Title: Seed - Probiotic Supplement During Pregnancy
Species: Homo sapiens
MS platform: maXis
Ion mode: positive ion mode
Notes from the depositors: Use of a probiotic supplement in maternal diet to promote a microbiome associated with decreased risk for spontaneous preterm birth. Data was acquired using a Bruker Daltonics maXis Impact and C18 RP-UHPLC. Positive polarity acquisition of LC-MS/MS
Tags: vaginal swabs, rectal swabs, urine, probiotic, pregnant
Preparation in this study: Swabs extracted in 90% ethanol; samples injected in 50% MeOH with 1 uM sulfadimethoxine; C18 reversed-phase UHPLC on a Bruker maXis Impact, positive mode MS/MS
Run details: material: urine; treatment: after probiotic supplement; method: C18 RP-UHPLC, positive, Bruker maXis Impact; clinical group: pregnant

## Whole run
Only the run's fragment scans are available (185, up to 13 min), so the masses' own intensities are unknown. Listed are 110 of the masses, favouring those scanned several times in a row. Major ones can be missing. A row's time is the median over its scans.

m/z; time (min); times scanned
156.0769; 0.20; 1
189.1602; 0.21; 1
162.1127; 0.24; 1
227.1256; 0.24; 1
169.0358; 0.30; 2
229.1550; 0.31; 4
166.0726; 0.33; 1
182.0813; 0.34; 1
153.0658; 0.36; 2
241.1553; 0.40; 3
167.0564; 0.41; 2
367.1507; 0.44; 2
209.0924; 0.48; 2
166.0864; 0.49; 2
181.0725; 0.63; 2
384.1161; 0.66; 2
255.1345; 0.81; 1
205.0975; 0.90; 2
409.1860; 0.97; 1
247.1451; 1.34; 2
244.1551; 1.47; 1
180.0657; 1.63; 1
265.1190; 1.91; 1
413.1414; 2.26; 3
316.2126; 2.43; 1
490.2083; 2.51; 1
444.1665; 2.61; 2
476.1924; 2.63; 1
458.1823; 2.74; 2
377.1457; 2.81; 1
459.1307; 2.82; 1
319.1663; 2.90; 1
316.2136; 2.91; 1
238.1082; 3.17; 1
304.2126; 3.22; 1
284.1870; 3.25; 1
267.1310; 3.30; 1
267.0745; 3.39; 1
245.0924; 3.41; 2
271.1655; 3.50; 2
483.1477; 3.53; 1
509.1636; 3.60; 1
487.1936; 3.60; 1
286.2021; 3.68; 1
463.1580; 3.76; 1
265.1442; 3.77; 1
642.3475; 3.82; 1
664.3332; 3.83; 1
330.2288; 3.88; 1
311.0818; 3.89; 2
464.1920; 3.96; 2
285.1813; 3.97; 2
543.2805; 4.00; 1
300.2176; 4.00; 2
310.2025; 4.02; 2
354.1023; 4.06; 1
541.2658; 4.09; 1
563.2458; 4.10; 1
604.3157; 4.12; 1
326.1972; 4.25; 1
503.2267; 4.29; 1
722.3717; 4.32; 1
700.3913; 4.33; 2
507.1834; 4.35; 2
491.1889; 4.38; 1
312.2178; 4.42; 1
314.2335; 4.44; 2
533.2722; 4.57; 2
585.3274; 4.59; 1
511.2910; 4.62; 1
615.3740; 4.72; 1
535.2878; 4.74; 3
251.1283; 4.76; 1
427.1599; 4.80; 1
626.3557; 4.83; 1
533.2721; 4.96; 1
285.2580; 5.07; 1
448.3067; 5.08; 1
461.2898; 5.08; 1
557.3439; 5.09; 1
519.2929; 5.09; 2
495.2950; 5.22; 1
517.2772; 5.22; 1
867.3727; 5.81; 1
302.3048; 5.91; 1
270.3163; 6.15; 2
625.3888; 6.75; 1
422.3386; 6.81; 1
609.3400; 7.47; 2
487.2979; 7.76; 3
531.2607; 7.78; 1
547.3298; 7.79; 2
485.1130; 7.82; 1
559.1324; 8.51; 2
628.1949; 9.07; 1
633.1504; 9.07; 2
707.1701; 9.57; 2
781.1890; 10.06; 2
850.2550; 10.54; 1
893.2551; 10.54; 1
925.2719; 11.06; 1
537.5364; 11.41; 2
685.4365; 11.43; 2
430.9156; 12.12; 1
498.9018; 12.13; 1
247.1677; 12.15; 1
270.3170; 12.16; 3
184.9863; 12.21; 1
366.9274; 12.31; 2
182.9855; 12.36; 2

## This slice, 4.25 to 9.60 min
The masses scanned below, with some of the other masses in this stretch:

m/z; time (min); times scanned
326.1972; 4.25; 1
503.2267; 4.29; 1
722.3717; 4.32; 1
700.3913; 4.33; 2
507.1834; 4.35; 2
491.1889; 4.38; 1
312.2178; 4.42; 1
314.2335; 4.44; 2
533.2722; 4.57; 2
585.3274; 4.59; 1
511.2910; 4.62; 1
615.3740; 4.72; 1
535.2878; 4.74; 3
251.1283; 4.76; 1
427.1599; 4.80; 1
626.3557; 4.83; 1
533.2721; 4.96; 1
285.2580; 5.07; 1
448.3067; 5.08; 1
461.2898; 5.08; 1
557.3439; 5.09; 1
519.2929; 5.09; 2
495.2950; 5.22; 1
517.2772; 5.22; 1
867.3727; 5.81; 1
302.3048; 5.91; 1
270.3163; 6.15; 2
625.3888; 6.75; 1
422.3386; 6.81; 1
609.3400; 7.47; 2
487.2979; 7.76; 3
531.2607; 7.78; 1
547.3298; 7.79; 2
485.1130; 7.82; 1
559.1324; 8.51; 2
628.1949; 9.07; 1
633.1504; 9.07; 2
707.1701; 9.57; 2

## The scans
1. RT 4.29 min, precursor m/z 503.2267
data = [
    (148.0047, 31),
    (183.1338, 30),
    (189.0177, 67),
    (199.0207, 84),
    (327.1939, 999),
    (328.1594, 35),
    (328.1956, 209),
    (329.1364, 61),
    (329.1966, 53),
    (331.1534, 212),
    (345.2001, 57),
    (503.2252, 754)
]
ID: Likely formula C25H36O9 ([M+Na]+, ion C25H36NaO9+). (p = 0.89).
Chance of each structure for C25H36O9 [M+Na]+: 11-Oxo-androsterone glucuronide, CC12CC(=O)C3C(CCC4CC(OC5OC(C(=O)O)C(O)C(O)C5O)CCC43C)C1CCC2=O: 0.22 | none of these: 0.78
Peak assignments: 199.0207 = C6H8NaO6+ | 327.1939 = C19H28NaO3+ loss of C6H8O6 | 503.2252 = C25H36NaO9+ (precursor)

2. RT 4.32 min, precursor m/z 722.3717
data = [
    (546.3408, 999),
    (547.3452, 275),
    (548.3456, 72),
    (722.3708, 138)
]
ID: Likely formula C35H57NO13 ([M+Na]+, ion C35H57NNaO13+). Another ion of the same compound would help confirm this. (p = 0.85)

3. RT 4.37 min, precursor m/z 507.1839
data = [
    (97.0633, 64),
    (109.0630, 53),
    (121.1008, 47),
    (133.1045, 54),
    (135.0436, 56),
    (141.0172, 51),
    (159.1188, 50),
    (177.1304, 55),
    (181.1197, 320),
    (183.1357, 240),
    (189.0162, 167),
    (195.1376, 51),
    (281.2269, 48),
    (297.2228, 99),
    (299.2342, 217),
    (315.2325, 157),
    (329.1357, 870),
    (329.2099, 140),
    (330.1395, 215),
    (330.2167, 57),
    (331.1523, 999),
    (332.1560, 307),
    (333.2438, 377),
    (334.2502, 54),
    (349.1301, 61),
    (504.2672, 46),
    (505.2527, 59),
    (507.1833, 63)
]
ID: Likely formula C23H32O11 ([M+Na]+, ion C23H32NaO11+). (p = 0.86).
Peak assignments: 97.0633 = C4H10NaO+ | 109.0630 = C5H10NaO+ | 121.1008 = C9H13+ | 135.0436 = C8H7O2+ | 141.0172 = C6H5O4+ | 181.1197 = C9H18NaO2+ | 183.1357 = C9H20NaO2+ | 189.0162 = C8H6NaO4+ | 195.1376 = C12H19O2+ | 329.1357 = C17H22NaO5+ loss of C6H10O6 | 331.1523 = C17H24NaO5+ loss of C6H8O6 | 349.1301 = C18H21O7+ loss of C5H11NaO4 | 507.1833 = C23H32NaO11+ (precursor)

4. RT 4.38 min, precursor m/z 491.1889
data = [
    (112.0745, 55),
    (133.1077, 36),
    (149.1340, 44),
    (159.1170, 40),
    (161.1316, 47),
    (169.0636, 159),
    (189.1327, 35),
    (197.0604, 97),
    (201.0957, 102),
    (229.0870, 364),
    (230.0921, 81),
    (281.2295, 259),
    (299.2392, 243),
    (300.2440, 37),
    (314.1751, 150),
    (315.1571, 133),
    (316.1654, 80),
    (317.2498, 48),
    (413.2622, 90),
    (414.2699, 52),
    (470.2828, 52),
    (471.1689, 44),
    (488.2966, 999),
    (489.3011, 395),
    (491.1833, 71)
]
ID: Best ion formula, uncertain: C23H32NaO10+. Much of the strong signal is not assigned to this ion.

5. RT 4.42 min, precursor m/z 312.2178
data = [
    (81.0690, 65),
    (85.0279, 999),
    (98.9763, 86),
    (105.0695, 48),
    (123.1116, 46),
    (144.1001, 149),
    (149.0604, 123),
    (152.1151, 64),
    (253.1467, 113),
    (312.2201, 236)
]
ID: Ion formula C17H30NO4+; adduct and structure open. (p = 1.00). Class: Fatty Acyls.
Peak assignments: 81.0690 = C6H9+ | 85.0279 = C4H5O2+ | 105.0695 = C8H9+ | 149.0604 = C9H9O2+ | 312.2201 = C17H30NO4+ (precursor)

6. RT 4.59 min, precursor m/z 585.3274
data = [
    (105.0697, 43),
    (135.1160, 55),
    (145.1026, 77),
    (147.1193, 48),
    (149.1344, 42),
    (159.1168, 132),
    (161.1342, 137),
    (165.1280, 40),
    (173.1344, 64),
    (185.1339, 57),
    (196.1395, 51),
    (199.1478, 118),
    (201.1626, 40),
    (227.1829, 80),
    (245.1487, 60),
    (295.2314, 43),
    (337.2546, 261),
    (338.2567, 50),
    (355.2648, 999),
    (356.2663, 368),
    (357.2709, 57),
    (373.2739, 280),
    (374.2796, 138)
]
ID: [M+H]+ of C30H48O11; a weak lead is Cholic acid glucuronide, CC(CCC(=O)O)C1CCC2C3C(O)CC4CC(OC5OC(C(=O)O)C(O)C(O)C5O)CCC4(C)C3CC(O)C12C or something close to it. (p = 0.54). Class: Steroids and steroid derivatives. This scan alone may not settle the call.
Chance of each structure for C30H48O11 [M+H]+: Cholic acid glucuronide, CC(CCC(=O)O)C1CCC2C3C(O)CC4CC(OC5OC(C(=O)O)C(O)C(O)C5O)CCC4(C)C3CC(O)C12C: 0.12 | hyocholoyl-24-O-(beta-glucuronate), CC(CCC(=O)OC1OC(C(=O)O)C(O)C(O)C1O)C1CCC2C3C(O)C(O)C4CC(O)CCC4(C)C3CCC12C: 0.03 | none of these: 0.85
Peak assignments: 105.0697 = C8H9+ | 135.1160 = C10H15+ | 159.1168 = C12H15+ | 199.1478 = C15H19+ | 355.2648 = C24H35O2+ | 373.2739 = C24H37O3+

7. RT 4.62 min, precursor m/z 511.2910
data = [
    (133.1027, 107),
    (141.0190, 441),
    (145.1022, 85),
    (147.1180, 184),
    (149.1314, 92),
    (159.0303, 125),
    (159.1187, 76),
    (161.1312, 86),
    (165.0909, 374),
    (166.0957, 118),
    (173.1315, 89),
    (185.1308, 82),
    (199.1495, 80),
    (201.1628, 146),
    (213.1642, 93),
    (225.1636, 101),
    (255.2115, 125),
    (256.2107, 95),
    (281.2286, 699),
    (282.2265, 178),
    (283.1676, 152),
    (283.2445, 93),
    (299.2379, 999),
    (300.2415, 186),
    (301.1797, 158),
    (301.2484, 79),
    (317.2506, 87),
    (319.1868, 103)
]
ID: Best ion formula, uncertain: C27H43O9+. Another ion of the same compound would help confirm this. (p = 0.88).
Peak assignments: 141.0190 = C6H5O4+ | 149.1314 = C11H17+ | 165.0909 = C10H13O2+ | 173.1315 = C13H17+ | 201.1628 = C15H21+ | 213.1642 = C16H21+ | 225.1636 = C17H21+ | 255.2115 = C19H27+ | 299.2379 = C21H31O+ | 301.1797 = C19H25O3+

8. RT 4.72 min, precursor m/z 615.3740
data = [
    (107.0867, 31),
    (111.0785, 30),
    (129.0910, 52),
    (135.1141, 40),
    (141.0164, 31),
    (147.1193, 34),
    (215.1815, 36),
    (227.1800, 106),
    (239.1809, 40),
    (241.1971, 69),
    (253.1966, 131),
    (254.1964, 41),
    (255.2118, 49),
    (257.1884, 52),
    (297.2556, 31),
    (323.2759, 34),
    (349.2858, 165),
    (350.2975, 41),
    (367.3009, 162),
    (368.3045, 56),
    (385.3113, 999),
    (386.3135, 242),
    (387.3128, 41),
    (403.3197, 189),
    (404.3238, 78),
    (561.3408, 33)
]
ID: Likely formula C32H54O11 ([M+H]+, ion C32H55O11+). (p = 0.87). Class: Steroids and steroid derivatives. This scan alone may not settle the call.
Peak assignments: 129.0910 = C7H13O2+ | 227.1800 = C17H23+ | 255.2118 = C19H27+ | 257.1884 = C18H25O+ | 385.3113 = C26H41O2+ | 403.3197 = C26H43O3+

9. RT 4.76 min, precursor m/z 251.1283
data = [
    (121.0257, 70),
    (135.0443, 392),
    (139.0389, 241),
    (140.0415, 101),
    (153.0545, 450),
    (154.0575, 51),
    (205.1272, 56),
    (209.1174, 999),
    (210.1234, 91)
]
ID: Likely formula C14H18O4 ([M+H]+, ion C14H19O4+). (p = 0.79).
Peak assignments: 135.0443 = C8H7O2+ loss of C6H12O2 | 139.0389 = C7H7O3+ loss of C7H12O | 153.0545 = C8H9O3+ loss of C6H10O | 209.1174 = C12H17O3+ loss of C2H2O

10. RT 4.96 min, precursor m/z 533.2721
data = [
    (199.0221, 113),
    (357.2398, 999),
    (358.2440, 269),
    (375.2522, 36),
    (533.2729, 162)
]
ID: Likely formula C27H42O9 ([M+Na]+, ion C27H42NaO9+). (p = 0.89). Class: Steroids and steroid derivatives.
Chance of each structure for C27H42O9 [M+Na]+: 17alpha-hydroxypregnanolone glucuronide, CC(=O)C1(O)CCC2C3CCC4CC(OC5OC(C(=O)O)C(O)C(O)C5O)CCC4(C)C3CCC21C: 0.08 | CC12CCC(O)CC1CCC1C2CCC2(C)C(C(=O)COC3OC(C(=O)O)C(O)C(O)C3O)CCC12: 0.06 | none of these: 0.86
Peak assignments: 199.0221 = C6H8NaO6+ | 357.2398 = C21H34NaO3+ loss of C6H8O6 | 533.2729 = C27H42NaO9+ (precursor)

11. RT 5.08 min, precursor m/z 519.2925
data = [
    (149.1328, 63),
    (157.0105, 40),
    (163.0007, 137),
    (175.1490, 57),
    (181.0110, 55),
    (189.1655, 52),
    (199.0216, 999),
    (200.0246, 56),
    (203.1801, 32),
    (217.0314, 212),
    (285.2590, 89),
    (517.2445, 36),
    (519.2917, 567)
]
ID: [M+Na]+ of C27H44O8; probably Pregnanediol glucuronide, CC(O)C1CCC2C3CCC4CC(OC5OC(C(=O)O)C(O)C(O)C5O)CCC4(C)C3CCC12C or a near isomer. (p = 0.72). Class: Steroids and steroid derivatives.
Peak assignments: 149.1328 = C11H17+ | 157.0105 = C4H6NaO5+ | 163.0007 = C6H4NaO4+ | 175.1490 = C13H19+ | 181.0110 = C6H6NaO5+ | 199.0216 = C6H8NaO6+ | 217.0314 = C6H10NaO7+ | 285.2590 = C21H33+ | 519.2917 = C27H44NaO8+ (precursor)

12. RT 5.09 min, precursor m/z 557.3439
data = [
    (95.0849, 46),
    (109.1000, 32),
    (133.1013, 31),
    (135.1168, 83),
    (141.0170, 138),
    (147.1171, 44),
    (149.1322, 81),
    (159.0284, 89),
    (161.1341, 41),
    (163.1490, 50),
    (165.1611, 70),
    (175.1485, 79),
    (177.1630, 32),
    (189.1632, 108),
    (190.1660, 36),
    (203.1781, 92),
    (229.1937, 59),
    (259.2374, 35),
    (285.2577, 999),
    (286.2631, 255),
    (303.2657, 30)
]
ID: Likely formula C28H45NO9 ([M+NH4]+, ion C28H49N2O9+). (p = 0.76). Class: Steroids and steroid derivatives.
Chance of each structure for C28H45NO9 [M+NH4]+: CC(OC1OC(C(=O)O)C(O)C(O)C1O)C1CCC2C3CCC4CC(OC(N)=O)CCC4(C)C3CCC12C (in silico): 0.07 | CC(OC(N)=O)C1CCC2C3CCC4CC(OC5OC(C(=O)O)C(O)C(O)C5O)CCC4(C)C3CCC12C (in silico): 0.03 | none of these: 0.90
Peak assignments: 95.0849 = C7H11+ | 135.1168 = C10H15+ | 147.1171 = C11H15+ | 149.1322 = C11H17+ | 159.0284 = C6H7O5+ | 163.1490 = C12H19+ | 175.1485 = C13H19+ | 189.1632 = C14H21+ | 203.1781 = C15H23+ | 229.1937 = C17H25+ | 285.2577 = C21H33+

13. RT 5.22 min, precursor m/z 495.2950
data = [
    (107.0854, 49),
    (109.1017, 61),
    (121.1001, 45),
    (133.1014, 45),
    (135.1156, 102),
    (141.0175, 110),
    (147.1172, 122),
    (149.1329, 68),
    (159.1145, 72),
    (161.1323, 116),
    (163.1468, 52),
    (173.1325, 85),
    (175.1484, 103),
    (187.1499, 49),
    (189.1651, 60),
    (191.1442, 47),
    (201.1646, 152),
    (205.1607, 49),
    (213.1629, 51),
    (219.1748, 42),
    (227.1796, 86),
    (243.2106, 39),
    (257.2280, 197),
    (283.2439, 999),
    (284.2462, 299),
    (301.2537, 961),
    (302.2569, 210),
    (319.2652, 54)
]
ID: Likely formula C27H42O8 ([M+H]+, ion C27H43O8+).

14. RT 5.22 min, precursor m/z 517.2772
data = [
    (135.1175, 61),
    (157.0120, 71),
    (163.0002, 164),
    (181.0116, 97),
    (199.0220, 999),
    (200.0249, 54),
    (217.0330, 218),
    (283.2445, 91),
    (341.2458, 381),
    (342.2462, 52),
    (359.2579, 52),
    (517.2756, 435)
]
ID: Elutes with scan 13, and the two masses fit one molecule, C27H42O8, as [M+H]+ there and [M+Na]+ here. So this ion is probably C27H42NaO8+.
Chance of each structure for C27H42O8 [M+Na]+: CC(=O)C1CCC2C3CCC4CC(OC5OC(C(=O)O)C(O)C(O)C5O)CCC4(C)C3CCC12C (in silico): 0.17 | none of these: 0.83
Peak assignments: 135.1175 = C10H15+ | 157.0120 = C6H5O5+ | 163.0002 = C6H4NaO4+ | 181.0116 = C6H6NaO5+ | 199.0220 = C6H8NaO6+ | 341.2458 = C21H34NaO2+ loss of C6H8O6 | 359.2579 = C23H35O3+ loss of C4H7NaO5 | 517.2756 = C27H42NaO8+ (precursor)

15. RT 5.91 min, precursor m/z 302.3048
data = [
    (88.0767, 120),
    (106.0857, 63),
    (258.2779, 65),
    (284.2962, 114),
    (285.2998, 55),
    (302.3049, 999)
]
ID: Ion formula C18H40NO2+; adduct and structure open. (p = 1.00).
Peak assignments: 106.0857 = C4H12NO2+ loss of C14H28 | 258.2779 = C16H36NO+ loss of C2H4O | 284.2962 = C18H38NO+ loss of H2O | 302.3049 = C18H40NO2+ (precursor)

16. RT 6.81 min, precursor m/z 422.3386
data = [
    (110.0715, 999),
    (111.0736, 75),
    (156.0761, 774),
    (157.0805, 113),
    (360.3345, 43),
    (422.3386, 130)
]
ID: [M+H]+ of C24H43N3O3; probably His-C18:0, CCCCCCCCCCCCCCCCCC(=O)NC(Cc1ncc[nH]1)C(=O)O or a near isomer. (p = 0.74). Class: Carboxylic acids and derivatives.
Chance of each structure for C24H43N3O3 [M+H]+: His-C18:0, CCCCCCCCCCCCCCCCCC(=O)NC(Cc1ncc[nH]1)C(=O)O: 0.12 | 3-(1H-imidazol-5-yl)-2-(octadecanoylamino)propanoic acid, CCCCCCCCCCCCCCCCCC(=O)NC(Cc1cnc[nH]1)C(=O)O: 0.07 | none of these: 0.81
Peak assignments: 110.0715 = C5H8N3+ | 156.0761 = C6H10N3O2+ | 422.3386 = C24H44N3O3+ (precursor)

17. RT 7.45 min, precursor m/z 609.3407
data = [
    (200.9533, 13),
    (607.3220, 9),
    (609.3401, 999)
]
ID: Best ion formula, uncertain: C34H50NaO8+. This scan alone may not settle the call.

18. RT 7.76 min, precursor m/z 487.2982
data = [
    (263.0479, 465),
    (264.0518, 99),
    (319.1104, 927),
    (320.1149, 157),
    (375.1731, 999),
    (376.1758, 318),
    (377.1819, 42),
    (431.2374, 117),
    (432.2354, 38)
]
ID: [M+H]+ of C29H43O4P; best candidate, uncertain: CC(C)(C)c1cc2c(c(C(C)(C)C)c1)OP(=O)(O)Oc1c(cc(C(C)(C)C)cc1C(C)(C)C)C2. (p = 0.53). Class: Organic phosphoric acids and derivatives.
Chance of each structure for C29H43O4P [M+H]+: CC(C)(C)c1cc2c(c(C(C)(C)C)c1)OP(=O)(O)Oc1c(cc(C(C)(C)C)cc1C(C)(C)C)C2: 0.53 | CC(C)(C)c1ccc2c(C(C)(C)C)c1Cc1c(C(C)(C)C)ccc(c1C(C)(C)C)OP(=O)(O)O2: 0.04 | COP1(=O)Oc2c(cc(C(C)(C)C)cc2C(C)(C)C)-c2cc(C(C)(C)C)cc(C(C)(C)C)c2O1: 0.04 | CC(C)(C)c1cc2c(c(C(C)(C)C)c1)Cc1c(cc(C(C)(C)C)cc1C(C)(C)C)OP(=O)(O)O2: 0.04 | none of these: 0.35
Peak assignments: 319.1104 = C17H20O4P+ loss of C12H24 | 375.1731 = C21H28O4P+ loss of C8H16

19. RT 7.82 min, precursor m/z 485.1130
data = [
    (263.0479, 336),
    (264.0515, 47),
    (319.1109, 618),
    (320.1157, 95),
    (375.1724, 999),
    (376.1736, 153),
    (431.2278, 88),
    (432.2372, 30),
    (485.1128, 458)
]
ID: Best ion formula, uncertain: C23H21F3N2NaO3S+. Another ion of the same compound would help confirm this.

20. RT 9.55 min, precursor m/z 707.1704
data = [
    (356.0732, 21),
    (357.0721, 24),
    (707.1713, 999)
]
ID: Reads as siloxane background ion. This scan alone may not settle the call. (p = 0.93)

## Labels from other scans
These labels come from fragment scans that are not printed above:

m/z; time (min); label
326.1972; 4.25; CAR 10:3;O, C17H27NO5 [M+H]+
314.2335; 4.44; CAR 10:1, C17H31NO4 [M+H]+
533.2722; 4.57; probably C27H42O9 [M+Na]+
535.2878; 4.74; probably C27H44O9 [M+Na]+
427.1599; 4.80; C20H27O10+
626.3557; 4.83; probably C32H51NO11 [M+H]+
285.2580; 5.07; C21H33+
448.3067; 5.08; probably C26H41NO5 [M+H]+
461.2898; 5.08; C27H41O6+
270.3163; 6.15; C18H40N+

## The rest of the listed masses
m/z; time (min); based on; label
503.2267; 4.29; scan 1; probably C25H36O9 [M+Na]+
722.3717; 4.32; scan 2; probably C35H57NO13 [M+Na]+
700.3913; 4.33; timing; probably [M+H]+ of the molecule that gives 722.3717 (C35H57NO13)
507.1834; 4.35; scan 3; probably C23H32O11 [M+Na]+
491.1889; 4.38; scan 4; tentatively C23H32NaO10+ (the spectrum may be mixed)
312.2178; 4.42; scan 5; C17H30NO4+
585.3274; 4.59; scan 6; tentatively Cholic acid glucuronide or an isomer, C30H48O11 [M+H]+
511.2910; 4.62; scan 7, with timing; probably [M+H]+ of the molecule that gives 533.2722 (C27H42O9)
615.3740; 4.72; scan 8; probably C32H54O11 [M+H]+
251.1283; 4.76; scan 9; probably C14H18O4 [M+H]+
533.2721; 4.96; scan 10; probably C27H42O9 [M+Na]+
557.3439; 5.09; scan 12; probably C28H45NO9 [M+NH4]+
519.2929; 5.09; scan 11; likely Pregnanediol glucuronide or an isomer, C27H44O8 [M+Na]+
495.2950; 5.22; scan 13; probably C27H42O8 [M+H]+
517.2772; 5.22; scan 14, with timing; probably [M+Na]+ of the molecule that gives 495.2950 (C27H42O8)
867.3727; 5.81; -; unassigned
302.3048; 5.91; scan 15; C18H40NO2+
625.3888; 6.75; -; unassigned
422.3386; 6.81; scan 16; likely His-C18:0 or an isomer, C24H43N3O3 [M+H]+
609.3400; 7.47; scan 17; tentatively C34H50NaO8+
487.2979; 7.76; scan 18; tentatively CC(C)(C)c1cc2c(c(C(C)(C)C)c1)OP(=O)(O)Oc1c(cc(C(C)(C)C)cc1C(C)(C)C)C2, C29H43O4P [M+H]+, usually a lab contaminant
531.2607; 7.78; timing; probably [M+2Na-H]+ of the molecule that gives 487.2979 (C29H43O4P), usually a lab contaminant
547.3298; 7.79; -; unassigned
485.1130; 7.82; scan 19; tentatively C23H21F3N2NaO3S+
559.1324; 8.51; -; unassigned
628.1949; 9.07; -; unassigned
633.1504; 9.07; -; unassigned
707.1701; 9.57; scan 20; probably a siloxane background ion

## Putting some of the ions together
- At 4.32 min, 2 masses probably come from one molecule, C35H57NO13: 722.3717 [M+Na]+ and 700.3913 [M+H]+.
- At 4.57 min, 2 masses probably come from one molecule, C27H42O9: 533.2722 [M+Na]+ and 511.2910 [M+H]+.
- At 5.22 min, 2 masses probably come from one molecule, C27H42O8: 495.2950 [M+H]+ and 517.2772 [M+Na]+.
- At 7.76 min, 2 masses probably come from one molecule, tentatively CC(C)(C)c1cc2c(c(C(C)(C)C)c1)OP(=O)(O)Oc1c(cc(C(C)(C)C)cc1C(C)(C)C)C2 (C29H43O4P), usually a lab contaminant: 487.2979 [M+H]+ and 531.2607 [M+2Na-H]+.